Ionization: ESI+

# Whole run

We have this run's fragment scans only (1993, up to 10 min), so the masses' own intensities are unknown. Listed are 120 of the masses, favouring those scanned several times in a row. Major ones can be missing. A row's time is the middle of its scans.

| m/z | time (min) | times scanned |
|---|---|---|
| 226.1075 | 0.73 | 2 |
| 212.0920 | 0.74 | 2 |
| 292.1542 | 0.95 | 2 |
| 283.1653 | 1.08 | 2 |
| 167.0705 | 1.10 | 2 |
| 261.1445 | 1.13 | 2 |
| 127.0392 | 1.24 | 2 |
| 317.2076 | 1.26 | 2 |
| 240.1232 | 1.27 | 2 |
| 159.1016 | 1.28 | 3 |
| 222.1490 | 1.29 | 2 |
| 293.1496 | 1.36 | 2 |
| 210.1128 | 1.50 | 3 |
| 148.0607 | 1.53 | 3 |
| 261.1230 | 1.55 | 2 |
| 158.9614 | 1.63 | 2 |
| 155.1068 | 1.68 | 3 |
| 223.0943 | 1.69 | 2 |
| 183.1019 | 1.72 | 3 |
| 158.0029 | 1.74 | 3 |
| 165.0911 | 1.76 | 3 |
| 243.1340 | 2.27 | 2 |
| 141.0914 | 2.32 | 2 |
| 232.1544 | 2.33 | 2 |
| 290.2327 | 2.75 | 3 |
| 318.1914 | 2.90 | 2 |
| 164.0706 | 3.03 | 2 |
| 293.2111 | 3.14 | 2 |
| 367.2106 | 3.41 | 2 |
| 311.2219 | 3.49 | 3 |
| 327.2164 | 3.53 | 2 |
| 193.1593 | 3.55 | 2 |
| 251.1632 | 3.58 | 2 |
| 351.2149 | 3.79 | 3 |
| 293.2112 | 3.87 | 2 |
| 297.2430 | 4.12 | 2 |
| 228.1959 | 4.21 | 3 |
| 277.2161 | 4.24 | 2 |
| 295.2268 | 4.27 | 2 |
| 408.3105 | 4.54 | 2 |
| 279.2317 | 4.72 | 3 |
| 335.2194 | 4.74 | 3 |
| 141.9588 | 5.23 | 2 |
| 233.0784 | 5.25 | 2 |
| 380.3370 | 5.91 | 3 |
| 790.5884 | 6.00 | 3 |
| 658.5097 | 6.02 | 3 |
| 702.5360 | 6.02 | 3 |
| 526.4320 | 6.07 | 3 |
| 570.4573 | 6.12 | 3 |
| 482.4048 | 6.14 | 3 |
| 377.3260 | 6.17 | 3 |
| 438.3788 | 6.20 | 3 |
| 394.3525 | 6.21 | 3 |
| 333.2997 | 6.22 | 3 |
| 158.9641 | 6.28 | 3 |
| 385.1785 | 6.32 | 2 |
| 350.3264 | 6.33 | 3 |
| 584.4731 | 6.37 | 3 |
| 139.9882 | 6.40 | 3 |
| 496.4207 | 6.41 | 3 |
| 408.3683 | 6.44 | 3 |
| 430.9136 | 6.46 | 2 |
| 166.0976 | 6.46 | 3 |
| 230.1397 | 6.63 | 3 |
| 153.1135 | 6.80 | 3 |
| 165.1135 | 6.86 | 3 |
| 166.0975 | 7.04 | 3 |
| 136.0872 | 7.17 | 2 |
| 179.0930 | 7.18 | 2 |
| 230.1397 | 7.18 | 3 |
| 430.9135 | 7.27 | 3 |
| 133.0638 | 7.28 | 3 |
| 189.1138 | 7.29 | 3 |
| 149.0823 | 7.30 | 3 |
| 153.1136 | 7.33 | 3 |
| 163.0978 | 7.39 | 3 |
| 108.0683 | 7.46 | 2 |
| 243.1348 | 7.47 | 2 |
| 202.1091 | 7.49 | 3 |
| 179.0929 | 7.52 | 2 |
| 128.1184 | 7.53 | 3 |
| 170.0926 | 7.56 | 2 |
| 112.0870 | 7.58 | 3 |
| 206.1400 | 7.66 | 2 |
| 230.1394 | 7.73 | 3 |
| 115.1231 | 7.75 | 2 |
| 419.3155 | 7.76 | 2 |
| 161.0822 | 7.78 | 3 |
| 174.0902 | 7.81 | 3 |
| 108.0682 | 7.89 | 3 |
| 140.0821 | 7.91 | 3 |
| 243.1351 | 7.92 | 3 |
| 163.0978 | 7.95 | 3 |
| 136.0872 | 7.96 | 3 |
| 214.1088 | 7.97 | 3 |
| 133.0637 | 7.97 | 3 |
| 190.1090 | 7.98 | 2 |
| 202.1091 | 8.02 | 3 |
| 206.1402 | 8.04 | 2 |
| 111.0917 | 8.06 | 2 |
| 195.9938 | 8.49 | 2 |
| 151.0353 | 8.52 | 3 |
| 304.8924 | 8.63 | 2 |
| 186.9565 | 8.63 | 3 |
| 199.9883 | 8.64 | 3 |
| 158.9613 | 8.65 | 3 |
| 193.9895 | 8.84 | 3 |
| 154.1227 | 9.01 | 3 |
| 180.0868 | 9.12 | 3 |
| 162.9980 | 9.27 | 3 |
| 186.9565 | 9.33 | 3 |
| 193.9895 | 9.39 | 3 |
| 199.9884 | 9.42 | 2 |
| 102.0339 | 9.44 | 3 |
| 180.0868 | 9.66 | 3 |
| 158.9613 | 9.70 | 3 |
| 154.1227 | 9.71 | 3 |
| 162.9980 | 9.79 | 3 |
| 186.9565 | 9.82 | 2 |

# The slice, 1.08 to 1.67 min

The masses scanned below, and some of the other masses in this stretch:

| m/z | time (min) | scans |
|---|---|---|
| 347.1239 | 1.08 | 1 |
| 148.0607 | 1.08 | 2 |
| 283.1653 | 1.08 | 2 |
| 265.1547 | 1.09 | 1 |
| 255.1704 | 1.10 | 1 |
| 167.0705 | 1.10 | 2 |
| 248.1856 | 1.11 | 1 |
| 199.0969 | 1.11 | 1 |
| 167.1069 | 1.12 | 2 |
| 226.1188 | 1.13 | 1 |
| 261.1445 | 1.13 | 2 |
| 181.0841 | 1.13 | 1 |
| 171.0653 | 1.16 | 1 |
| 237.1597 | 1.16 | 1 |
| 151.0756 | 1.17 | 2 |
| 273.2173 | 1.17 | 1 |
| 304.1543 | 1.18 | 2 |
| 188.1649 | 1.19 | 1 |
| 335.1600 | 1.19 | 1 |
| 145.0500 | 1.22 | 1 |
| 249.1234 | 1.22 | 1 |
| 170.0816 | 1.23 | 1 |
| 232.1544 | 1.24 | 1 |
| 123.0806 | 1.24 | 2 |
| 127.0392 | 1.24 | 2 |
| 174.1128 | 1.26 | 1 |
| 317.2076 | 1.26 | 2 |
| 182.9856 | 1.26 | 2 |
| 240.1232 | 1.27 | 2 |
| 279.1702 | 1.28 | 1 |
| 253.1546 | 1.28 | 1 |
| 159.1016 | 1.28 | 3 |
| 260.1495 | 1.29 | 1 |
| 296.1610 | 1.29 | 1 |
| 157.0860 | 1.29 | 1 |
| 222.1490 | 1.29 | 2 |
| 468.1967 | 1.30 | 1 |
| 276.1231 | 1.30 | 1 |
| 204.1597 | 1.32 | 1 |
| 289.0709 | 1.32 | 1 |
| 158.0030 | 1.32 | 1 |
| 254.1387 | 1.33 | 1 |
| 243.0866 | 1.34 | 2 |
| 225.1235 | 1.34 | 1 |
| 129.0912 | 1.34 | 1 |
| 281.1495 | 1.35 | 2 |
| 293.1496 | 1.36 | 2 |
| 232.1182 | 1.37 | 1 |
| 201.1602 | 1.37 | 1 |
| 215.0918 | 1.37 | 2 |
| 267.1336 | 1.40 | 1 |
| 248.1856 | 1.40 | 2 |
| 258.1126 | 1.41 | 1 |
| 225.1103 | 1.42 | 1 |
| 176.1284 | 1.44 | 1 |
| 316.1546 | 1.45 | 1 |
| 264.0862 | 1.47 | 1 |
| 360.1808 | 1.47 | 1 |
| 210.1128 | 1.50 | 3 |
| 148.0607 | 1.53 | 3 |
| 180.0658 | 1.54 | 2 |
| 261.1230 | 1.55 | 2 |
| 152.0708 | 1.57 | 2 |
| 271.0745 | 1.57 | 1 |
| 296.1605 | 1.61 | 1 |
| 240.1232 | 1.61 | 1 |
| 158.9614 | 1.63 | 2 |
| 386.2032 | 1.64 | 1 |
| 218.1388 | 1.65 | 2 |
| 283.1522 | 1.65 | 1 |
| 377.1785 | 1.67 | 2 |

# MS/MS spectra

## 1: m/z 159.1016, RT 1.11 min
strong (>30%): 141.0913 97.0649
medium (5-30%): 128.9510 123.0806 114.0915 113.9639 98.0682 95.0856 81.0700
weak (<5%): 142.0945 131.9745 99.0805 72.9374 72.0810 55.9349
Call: C8H15O3+; most likely C8H14O3 as [M+H]+. No structure assigned.
Assigned peaks: 141.0913 = C8H13O2+; 123.0806 = C8H11O+; 97.0649 = C6H9O+; 95.0856 = C7H11+; 81.0700 = C6H9+

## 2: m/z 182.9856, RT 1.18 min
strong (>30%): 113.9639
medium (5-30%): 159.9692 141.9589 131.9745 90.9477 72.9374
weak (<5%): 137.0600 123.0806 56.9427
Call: Likely inorganic or metal-containing ion.

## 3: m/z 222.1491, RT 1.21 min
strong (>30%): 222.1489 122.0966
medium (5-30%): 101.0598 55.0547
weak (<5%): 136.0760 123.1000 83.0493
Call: Ion formula C13H20NO2+; adduct and structure open.
Chance of each structure for C13H20NO2 [M]+: Cc1cc(C)[n+](CCCCC(=O)O)c(C)c1 (in silico): 14%; something else: 86%
Assigned peaks: 222.1489 = C13H20NO2+ (precursor); 136.0760 = C8H10NO+; 122.0966 = C8H12N+; 101.0598 = C5H9O2+; 83.0493 = C5H7O+; 55.0547 = C4H7+

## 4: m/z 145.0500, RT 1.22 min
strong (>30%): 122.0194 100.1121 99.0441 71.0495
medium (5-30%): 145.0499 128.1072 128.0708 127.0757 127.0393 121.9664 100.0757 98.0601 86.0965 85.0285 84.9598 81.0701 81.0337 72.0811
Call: Precursor loses H2O to 127.0393, CH2O2 to 99.0441, C2H4O2 to 85.0285, C2H2O3 to 71.0495. Fragments with one fitting formula: 127.0393 C6H7O3+, 99.0441 C5H7O2+, 85.0285 C4H5O2+, 81.0337 C5H5O+, 71.0495 C4H7O+. Formula: undetermined. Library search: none.

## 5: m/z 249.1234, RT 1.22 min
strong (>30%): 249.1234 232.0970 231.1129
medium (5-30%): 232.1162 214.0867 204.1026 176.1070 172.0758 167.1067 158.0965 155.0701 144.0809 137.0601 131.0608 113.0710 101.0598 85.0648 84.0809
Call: Ion formula C13H17N2O3+; adduct and structure open.
Assigned peaks: 249.1234 = C13H17N2O3+ (precursor); 232.0970 = C13H14NO3+; 231.1129 = C13H15N2O2+; 214.0867 = C13H12NO2+; 204.1026 = C12H14NO2+; 176.1070 = C11H14NO+; 172.0758 = C11H10NO+; 167.1067 = C10H15O2+; 158.0965 = C11H12N+; 155.0701 = C8H11O3+; 144.0809 = C10H10N+; 137.0601 = C8H9O2+; 131.0608 = C8H7N2+; 113.0710 = C5H9N2O+; 101.0598 = C5H9O2+; 85.0648 = C5H9O+; 84.0809 = C5H10N+

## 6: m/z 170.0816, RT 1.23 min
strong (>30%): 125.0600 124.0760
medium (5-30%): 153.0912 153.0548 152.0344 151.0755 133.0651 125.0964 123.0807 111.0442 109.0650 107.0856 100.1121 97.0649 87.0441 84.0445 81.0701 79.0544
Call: Ion formula C8H12NO3+; adduct and structure open.
Assigned peaks: 153.0548 = C8H9O3+; 125.0600 = C7H9O2+; 124.0760 = C7H10NO+; 111.0442 = C6H7O2+; 109.0650 = C7H9O+; 97.0649 = C6H9O+; 87.0441 = C4H7O2+; 84.0445 = C4H6NO+; 81.0701 = C6H9+; 79.0544 = C6H7+

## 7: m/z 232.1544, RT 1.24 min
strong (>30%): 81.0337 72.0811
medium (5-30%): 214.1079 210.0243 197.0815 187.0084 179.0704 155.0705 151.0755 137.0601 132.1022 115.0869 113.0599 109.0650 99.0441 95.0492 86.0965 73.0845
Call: Ion formula C11H22NO4+; adduct and structure open.
Assigned peaks: 155.0705 = C8H11O3+; 151.0755 = C9H11O2+; 137.0601 = C8H9O2+; 132.1022 = C6H14NO2+; 113.0599 = C6H9O2+; 109.0650 = C7H9O+; 99.0441 = C5H7O2+; 95.0492 = C6H7O+; 86.0965 = C5H12N+; 81.0337 = C5H5O+; 72.0811 = C4H10N+

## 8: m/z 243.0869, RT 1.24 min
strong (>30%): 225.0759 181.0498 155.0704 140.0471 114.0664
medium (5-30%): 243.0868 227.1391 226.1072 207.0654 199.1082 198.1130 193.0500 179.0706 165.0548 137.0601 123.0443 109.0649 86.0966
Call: Precursor loses H2O to 225.0759, 2 H2O to 207.0654, CH2O2 + H2O to 179.0706. Fragments with one fitting formula: 155.0704 C8H11O3+, 137.0601 C8H9O2+, 123.0443 C7H7O2+, 114.0664 C4H8N3O+, 109.0649 C7H9O+. Formula: undetermined. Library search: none.

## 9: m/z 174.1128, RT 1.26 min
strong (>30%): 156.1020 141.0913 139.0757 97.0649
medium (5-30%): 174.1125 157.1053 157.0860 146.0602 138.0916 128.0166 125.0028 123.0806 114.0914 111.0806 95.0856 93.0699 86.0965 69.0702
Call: Ion formula C8H16NO3+; adduct and structure open.
Assigned peaks: 174.1125 = C8H16NO3+ (precursor); 157.0860 = C8H13O3+; 156.1020 = C8H14NO2+; 139.0757 = C8H11O2+; 111.0806 = C7H11O+; 97.0649 = C6H9O+; 95.0856 = C7H11+; 93.0699 = C7H9+; 69.0702 = C5H9+

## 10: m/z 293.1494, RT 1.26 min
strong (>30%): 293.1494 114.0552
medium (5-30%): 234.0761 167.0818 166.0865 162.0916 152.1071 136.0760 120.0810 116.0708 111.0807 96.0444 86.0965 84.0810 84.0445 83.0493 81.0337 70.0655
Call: Best ion formula, uncertain: C15H21N2O4+.
Assigned peaks: 293.1494 = C15H21N2O4+ (precursor); 234.0761 = C12H12NO4+; 167.0818 = C8H11N2O2+; 166.0865 = C9H12NO2+; 162.0916 = C10H12NO+; 152.1071 = C9H14NO+; 136.0760 = C8H10NO+; 120.0810 = C8H10N+; 116.0708 = C5H10NO2+; 114.0552 = C5H8NO2+; 111.0807 = C7H11O+; 96.0444 = C5H6NO+; 86.0965 = C5H12N+; 84.0810 = C5H10N+; 84.0445 = C4H6NO+; 83.0493 = C5H7O+; 81.0337 = C5H5O+; 70.0655 = C4H8N+

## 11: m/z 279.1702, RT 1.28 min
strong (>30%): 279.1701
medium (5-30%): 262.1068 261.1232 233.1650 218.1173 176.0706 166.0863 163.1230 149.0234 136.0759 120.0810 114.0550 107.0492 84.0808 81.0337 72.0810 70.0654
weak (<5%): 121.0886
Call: Ion formula C15H23N2O3+; adduct and structure open.
Assigned peaks: 279.1701 = C15H23N2O3+ (precursor); 233.1650 = C14H21N2O+; 218.1173 = C13H16NO2+; 176.0706 = C10H10NO2+; 166.0863 = C9H12NO2+; 163.1230 = C10H15N2+; 149.0234 = C8H5O3+; 136.0759 = C8H10NO+; 121.0886 = C8H11N+•; 120.0810 = C8H10N+; 114.0550 = C5H8NO2+; 107.0492 = C7H7O+; 84.0808 = C5H10N+; 81.0337 = C5H5O+; 72.0810 = C4H10N+; 70.0654 = C4H8N+

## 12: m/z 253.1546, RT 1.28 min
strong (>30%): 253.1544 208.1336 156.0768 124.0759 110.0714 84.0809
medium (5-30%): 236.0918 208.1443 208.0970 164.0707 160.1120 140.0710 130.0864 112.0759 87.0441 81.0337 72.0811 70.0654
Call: Best ion formula, uncertain: C13H21N2O3+. This scan alone may not settle the call.
Assigned peaks: 253.1544 = C13H21N2O3+ (precursor); 208.1336 = C12H18NO2+; 208.0970 = C11H14NO3+; 164.0707 = C9H10NO2+; 160.1120 = C11H14N+; 140.0710 = C7H10NO2+; 130.0864 = C6H12NO2+; 124.0759 = C7H10NO+; 87.0441 = C4H7O2+; 84.0809 = C5H10N+; 81.0337 = C5H5O+; 72.0811 = C4H10N+; 70.0654 = C4H8N+

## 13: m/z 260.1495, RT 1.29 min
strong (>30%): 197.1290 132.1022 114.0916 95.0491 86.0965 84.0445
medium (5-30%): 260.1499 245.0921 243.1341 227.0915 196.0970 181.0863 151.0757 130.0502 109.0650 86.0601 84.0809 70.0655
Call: C12H22NO5+; most likely C12H21NO5 as [M+H]+. No structure assigned.
Assigned peaks: 260.1499 = C12H22NO5+ (precursor); 196.0970 = C10H14NO3+; 181.0863 = C10H13O3+; 151.0757 = C9H11O2+; 132.1022 = C6H14NO2+; 130.0502 = C5H8NO3+; 114.0916 = C6H12NO+; 109.0650 = C7H9O+; 95.0491 = C6H7O+; 86.0965 = C5H12N+; 86.0601 = C4H8NO+; 84.0809 = C5H10N+; 84.0445 = C4H6NO+; 70.0655 = C4H8N+

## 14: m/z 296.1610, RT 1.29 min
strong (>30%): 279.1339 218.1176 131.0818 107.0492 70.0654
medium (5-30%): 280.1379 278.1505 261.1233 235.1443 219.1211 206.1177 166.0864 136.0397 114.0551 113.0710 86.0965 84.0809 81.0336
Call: Ion formula C14H22N3O4+; adduct and structure open.
Assigned peaks: 279.1339 = C14H19N2O4+; 278.1505 = C14H20N3O3+; 261.1233 = C14H17N2O3+; 235.1443 = C13H19N2O2+; 218.1176 = C13H16NO2+; 206.1177 = C12H16NO2+; 166.0864 = C9H12NO2+; 136.0397 = C7H6NO2+; 131.0818 = C5H11N2O2+; 114.0551 = C5H8NO2+; 113.0710 = C5H9N2O+; 107.0492 = C7H7O+; 86.0965 = C5H12N+; 84.0809 = C5H10N+; 81.0336 = C5H5O+; 70.0654 = C4H8N+

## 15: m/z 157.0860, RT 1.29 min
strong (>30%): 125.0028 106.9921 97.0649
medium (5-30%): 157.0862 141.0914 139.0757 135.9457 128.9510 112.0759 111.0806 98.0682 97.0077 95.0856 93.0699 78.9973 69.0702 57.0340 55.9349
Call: C8H13O3+; most likely C8H12O3 as [M+H]+. No structure assigned.
Assigned peaks: 157.0862 = C8H13O3+ (precursor); 139.0757 = C8H11O2+; 111.0806 = C7H11O+; 97.0649 = C6H9O+; 95.0856 = C7H11+; 93.0699 = C7H9+; 69.0702 = C5H9+; 57.0340 = C3H5O+

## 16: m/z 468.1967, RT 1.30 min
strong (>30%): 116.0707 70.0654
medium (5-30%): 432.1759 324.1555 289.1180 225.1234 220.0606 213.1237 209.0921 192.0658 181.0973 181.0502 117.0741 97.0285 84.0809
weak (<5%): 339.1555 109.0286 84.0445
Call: Best ion formula, uncertain: C21H30N3O9+.
Assigned peaks: 432.1759 = C21H26N3O7+; 339.1555 = C16H23N2O6+; 324.1555 = C15H22N3O5+; 289.1180 = C15H17N2O4+; 225.1234 = C11H17N2O3+; 220.0606 = C11H10NO4+; 213.1237 = C10H17N2O3+; 209.0921 = C10H13N2O3+; 192.0658 = C10H10NO3+; 181.0973 = C9H13N2O2+; 181.0502 = C9H9O4+; 116.0707 = C5H10NO2+; 97.0285 = C5H5O2+; 84.0809 = C5H10N+; 70.0654 = C4H8N+

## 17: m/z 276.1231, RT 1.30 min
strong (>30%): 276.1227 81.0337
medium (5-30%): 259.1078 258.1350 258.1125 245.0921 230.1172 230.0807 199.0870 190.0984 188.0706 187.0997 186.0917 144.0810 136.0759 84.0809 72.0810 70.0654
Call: C15H18NO4+; most likely C15H17NO4 as [M+H]+. No structure assigned.
Chance of each structure for C15H17NO4 [M+H]+: CC=CC=CC(=O)NC(Cc1ccc(O)cc1)C(=O)O: 20%; O=C(O)C(Cc1ccccc1)NCc1ccc(CO)o1: 9%; something else: 71%
Assigned peaks: 276.1227 = C15H18NO4+ (precursor); 258.1125 = C15H16NO3+; 230.1172 = C14H16NO2+; 230.0807 = C13H12NO3+; 190.0984 = C12H14O2+•; 188.0706 = C11H10NO2+; 187.0997 = C12H13NO+•; 186.0917 = C12H12NO+; 144.0810 = C10H10N+; 136.0759 = C8H10NO+; 84.0809 = C5H10N+; 81.0337 = C5H5O+; 72.0810 = C4H10N+; 70.0654 = C4H8N+

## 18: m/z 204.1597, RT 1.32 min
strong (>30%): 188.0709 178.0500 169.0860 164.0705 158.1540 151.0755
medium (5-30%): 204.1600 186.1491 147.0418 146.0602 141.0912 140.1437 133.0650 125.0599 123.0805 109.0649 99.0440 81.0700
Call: Best ion formula, uncertain: C10H22NO3+. Some main peaks are unassigned, so the spectrum may be mixed.

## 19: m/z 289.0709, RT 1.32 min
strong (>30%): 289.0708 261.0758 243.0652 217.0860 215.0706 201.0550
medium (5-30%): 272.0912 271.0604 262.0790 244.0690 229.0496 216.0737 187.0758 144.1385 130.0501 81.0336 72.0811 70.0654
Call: C15H13O6+; most likely C15H12O6 as [M+H]+. No structure assigned.
Assigned peaks: 289.0708 = C15H13O6+ (precursor); 271.0604 = C15H11O5+; 261.0758 = C14H13O5+; 243.0652 = C14H11O4+; 229.0496 = C13H9O4+; 217.0860 = C13H13O3+; 215.0706 = C13H11O3+; 201.0550 = C12H9O3+; 187.0758 = C12H11O2+; 81.0336 = C5H5O+

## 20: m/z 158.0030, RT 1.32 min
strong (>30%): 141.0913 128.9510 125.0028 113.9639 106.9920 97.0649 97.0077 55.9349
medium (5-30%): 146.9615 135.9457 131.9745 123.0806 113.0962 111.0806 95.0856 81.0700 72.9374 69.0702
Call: Probably not a sample metabolite as such: iron adduct ion, FeC5H10O2+.

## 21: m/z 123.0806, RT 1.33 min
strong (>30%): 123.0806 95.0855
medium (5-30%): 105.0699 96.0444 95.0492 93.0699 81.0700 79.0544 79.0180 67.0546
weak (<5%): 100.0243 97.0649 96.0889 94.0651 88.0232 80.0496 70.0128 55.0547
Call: C8H11O+; most likely C8H10O as [M+H]+. No structure assigned.
Assigned peaks: 123.0806 = C8H11O+ (precursor); 105.0699 = C8H9+; 97.0649 = C6H9O+; 95.0855 = C7H11+; 95.0492 = C6H7O+; 93.0699 = C7H9+; 81.0700 = C6H9+; 79.0544 = C6H7+; 79.0180 = C5H3O+; 67.0546 = C5H7+; 55.0547 = C4H7+

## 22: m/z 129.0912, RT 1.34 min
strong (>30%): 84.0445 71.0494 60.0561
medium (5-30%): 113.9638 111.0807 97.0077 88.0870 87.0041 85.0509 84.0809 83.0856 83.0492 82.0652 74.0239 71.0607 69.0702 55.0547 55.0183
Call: Precursor loses CH2O2 to 83.0856, C2H4O2 to 69.0702. Fragments with one fitting formula: 111.0807 C7H11O+, 88.0870 C3H10N3+, 84.0809 C5H10N+, 84.0445 C4H6NO+, 83.0856 C6H11+, 83.0492 C5H7O+, 82.0652 C5H8N+, 71.0607 C3H7N2+, 71.0494 C4H7O+, 69.0702 C5H9+, 55.0547 C4H7+, 55.0183 C3H3O+. Commonly read as 84.0809 (lysine or pipecolate immonium), 84.0445 (glutamate or glutamine fragment), though other structures fit. Formula: undetermined. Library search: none.

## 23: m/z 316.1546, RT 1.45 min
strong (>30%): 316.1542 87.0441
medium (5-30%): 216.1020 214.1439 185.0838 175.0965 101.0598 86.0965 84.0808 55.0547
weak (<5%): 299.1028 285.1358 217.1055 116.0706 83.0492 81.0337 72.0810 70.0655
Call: Best ion formula, uncertain: C18H22NO4+.
Assigned peaks: 316.1542 = C18H22NO4+ (precursor); 285.1358 = C17H19NO3+•; 216.1020 = C13H14NO2+; 185.0838 = C12H11NO+•; 175.0965 = C8H15O4+; 116.0706 = C5H10NO2+; 101.0598 = C5H9O2+; 87.0441 = C4H7O2+; 86.0965 = C5H12N+; 84.0808 = C5H10N+; 83.0492 = C5H7O+; 81.0337 = C5H5O+; 72.0810 = C4H10N+; 70.0655 = C4H8N+; 55.0547 = C4H7+

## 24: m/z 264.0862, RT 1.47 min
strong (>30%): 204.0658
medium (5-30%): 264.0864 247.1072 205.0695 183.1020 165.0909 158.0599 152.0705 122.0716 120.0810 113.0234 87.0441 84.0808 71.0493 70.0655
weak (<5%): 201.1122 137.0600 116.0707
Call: C13H14NO5+; most likely C13H13NO5 as [M+H]+. No structure assigned.
Assigned peaks: 264.0864 = C13H14NO5+ (precursor); 204.0658 = C11H10NO3+; 165.0909 = C10H13O2+; 158.0599 = C10H8NO+; 152.0705 = C8H10NO2+; 137.0600 = C8H9O2+; 120.0810 = C8H10N+; 116.0707 = C5H10NO2+; 113.0234 = C5H5O3+; 87.0441 = C4H7O2+; 84.0808 = C5H10N+; 71.0493 = C4H7O+; 70.0655 = C4H8N+

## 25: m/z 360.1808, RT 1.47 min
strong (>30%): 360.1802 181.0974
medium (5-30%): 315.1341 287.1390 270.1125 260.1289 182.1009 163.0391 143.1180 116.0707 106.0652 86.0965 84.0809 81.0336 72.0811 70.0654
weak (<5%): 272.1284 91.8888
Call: Fragments with one fitting formula: 143.1180 C7H15N2O+, 116.0707 C5H10NO2+, 106.0652 C7H8N+, 86.0965 C5H12N+, 84.0809 C5H10N+, 81.0336 C5H5O+, 72.0811 C4H10N+, 70.0654 C4H8N+. Commonly read as 86.0965 (leucine or isoleucine immonium), though other structures fit. Formula: undetermined. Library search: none.

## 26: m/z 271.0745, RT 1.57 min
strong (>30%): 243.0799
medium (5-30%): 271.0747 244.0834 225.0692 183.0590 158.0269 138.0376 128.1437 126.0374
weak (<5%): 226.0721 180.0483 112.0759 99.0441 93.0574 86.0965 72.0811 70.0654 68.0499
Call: Best ion formula, uncertain: C11H15N2O4S+.
Assigned peaks: 271.0747 = C11H15N2O4S+ (precursor); 243.0799 = C10H15N2O3S+; 225.0692 = C10H13N2O2S+; 183.0590 = C8H11N2OS+; 158.0269 = C6H8NO2S+; 138.0376 = C7H8NS+; 126.0374 = C6H8NS+; 112.0759 = C6H10NO+; 70.0654 = C4H8N+; 68.0499 = C4H6N+

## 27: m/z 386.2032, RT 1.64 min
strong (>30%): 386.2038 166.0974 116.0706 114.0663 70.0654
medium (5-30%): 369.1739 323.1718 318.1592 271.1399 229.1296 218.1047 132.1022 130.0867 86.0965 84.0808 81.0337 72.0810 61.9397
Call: Best ion formula, uncertain: C16H28N5O6+.
Assigned peaks: 386.2038 = C16H28N5O6+ (precursor); 323.1718 = C15H23N4O4+; 271.1399 = C11H19N4O4+; 229.1296 = C9H17N4O3+; 218.1047 = C12H14N2O2+•; 166.0974 = C8H12N3O+; 132.1022 = C6H14NO2+; 130.0867 = C6H12NO2+; 116.0706 = C5H10NO2+; 114.0663 = C4H8N3O+; 86.0965 = C5H12N+; 84.0808 = C5H10N+; 81.0337 = C5H5O+; 72.0810 = C4H10N+; 70.0654 = C4H8N+

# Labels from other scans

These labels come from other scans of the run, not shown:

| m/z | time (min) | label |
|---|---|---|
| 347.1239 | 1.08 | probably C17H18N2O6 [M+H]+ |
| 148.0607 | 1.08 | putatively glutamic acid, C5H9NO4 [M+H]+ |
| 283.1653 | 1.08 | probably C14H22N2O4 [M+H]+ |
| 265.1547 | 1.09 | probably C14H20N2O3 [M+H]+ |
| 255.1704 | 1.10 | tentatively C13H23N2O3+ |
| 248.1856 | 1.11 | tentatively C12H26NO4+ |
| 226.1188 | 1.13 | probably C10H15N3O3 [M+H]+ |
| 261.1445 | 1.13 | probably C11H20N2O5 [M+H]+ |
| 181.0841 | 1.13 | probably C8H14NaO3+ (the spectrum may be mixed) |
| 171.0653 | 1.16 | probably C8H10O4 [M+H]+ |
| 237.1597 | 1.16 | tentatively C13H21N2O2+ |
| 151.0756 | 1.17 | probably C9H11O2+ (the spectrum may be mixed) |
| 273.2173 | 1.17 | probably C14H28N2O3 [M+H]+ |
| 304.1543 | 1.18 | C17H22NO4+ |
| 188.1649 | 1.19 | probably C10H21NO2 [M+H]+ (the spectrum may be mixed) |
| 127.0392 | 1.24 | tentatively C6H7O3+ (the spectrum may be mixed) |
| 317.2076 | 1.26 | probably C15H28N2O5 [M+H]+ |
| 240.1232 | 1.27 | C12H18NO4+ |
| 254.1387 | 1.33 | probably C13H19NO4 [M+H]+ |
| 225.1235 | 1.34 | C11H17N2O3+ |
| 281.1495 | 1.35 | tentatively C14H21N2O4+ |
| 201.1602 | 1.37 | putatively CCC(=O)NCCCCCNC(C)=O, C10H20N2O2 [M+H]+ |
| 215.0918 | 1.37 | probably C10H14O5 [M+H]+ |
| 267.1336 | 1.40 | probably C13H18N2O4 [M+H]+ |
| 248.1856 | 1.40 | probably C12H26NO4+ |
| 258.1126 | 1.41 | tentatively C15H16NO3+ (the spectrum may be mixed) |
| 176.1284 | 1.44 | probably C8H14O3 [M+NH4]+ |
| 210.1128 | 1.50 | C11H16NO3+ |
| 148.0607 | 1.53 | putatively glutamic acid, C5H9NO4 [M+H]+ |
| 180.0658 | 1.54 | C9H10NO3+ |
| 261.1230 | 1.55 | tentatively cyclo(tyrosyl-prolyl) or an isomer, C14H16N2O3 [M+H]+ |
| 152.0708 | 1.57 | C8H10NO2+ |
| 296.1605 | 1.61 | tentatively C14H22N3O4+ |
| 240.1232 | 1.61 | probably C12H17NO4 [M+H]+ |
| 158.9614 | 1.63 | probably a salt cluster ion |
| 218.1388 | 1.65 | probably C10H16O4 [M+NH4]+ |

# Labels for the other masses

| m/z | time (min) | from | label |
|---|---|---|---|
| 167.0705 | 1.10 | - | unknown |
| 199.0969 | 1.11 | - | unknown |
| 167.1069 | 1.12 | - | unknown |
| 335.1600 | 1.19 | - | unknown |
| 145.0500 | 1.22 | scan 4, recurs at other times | unknown (perhaps background, or a peak's tail) |
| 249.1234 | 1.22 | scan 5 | C13H17N2O3+ |
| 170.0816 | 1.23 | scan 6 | C8H12NO3+ |
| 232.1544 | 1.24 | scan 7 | C11H22NO4+ |
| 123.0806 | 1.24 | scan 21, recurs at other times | probably C8H10O [M+H]+ (perhaps background, or a peak's tail) |
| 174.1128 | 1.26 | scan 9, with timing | probably [M+NH4]+ of the molecule that gives 157.0860 (C8H12O3) |
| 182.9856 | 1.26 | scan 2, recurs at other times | probably an inorganic or metal-containing ion (perhaps background, or a peak's tail) |
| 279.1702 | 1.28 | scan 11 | C15H23N2O3+ |
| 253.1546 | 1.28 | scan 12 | tentatively C13H21N2O3+ |
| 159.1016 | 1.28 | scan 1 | probably C8H14O3 [M+H]+ |
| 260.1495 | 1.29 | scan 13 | probably C12H21NO5 [M+H]+ |
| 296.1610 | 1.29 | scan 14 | C14H22N3O4+ |
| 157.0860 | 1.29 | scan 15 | probably C8H12O3 [M+H]+ |
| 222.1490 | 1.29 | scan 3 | C13H20NO2+ |
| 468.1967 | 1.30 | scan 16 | tentatively C21H30N3O9+ |
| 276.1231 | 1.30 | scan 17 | probably C15H17NO4 [M+H]+ |
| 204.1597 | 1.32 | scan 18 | tentatively C10H22NO3+ (the spectrum may be mixed) |
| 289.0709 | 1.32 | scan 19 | probably C15H12O6 [M+H]+ |
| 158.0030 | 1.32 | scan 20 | probably an iron adduct ion |
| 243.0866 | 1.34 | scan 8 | unknown |
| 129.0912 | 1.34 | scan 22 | unknown |
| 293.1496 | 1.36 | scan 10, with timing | probably [M+NH4]+ of the molecule that gives 276.1231 (C15H17NO4) |
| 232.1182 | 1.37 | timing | probably [M+NH4]+ of the molecule that gives 215.0918 (C10H14O5) |
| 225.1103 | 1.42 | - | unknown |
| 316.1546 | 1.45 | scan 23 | tentatively C18H22NO4+ |
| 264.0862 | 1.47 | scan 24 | probably C13H13NO5 [M+H]+ |
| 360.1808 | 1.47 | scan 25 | unknown |
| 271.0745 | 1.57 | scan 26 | tentatively C11H15N2O4S+ |
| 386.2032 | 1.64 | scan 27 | tentatively C16H28N5O6+ |
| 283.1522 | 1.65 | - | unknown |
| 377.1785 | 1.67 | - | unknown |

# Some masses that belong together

- At 1.29 min, 2 masses probably come from one molecule, C8H12O3: 157.0860 [M+H]+ and 174.1128 [M+NH4]+.
- At 1.30 min, 2 masses probably come from one molecule, C15H17NO4: 276.1231 [M+H]+ and 293.1496 [M+NH4]+.
- At 1.37 min, 2 masses probably come from one molecule, C10H14O5: 215.0918 [M+H]+ and 232.1182 [M+NH4]+.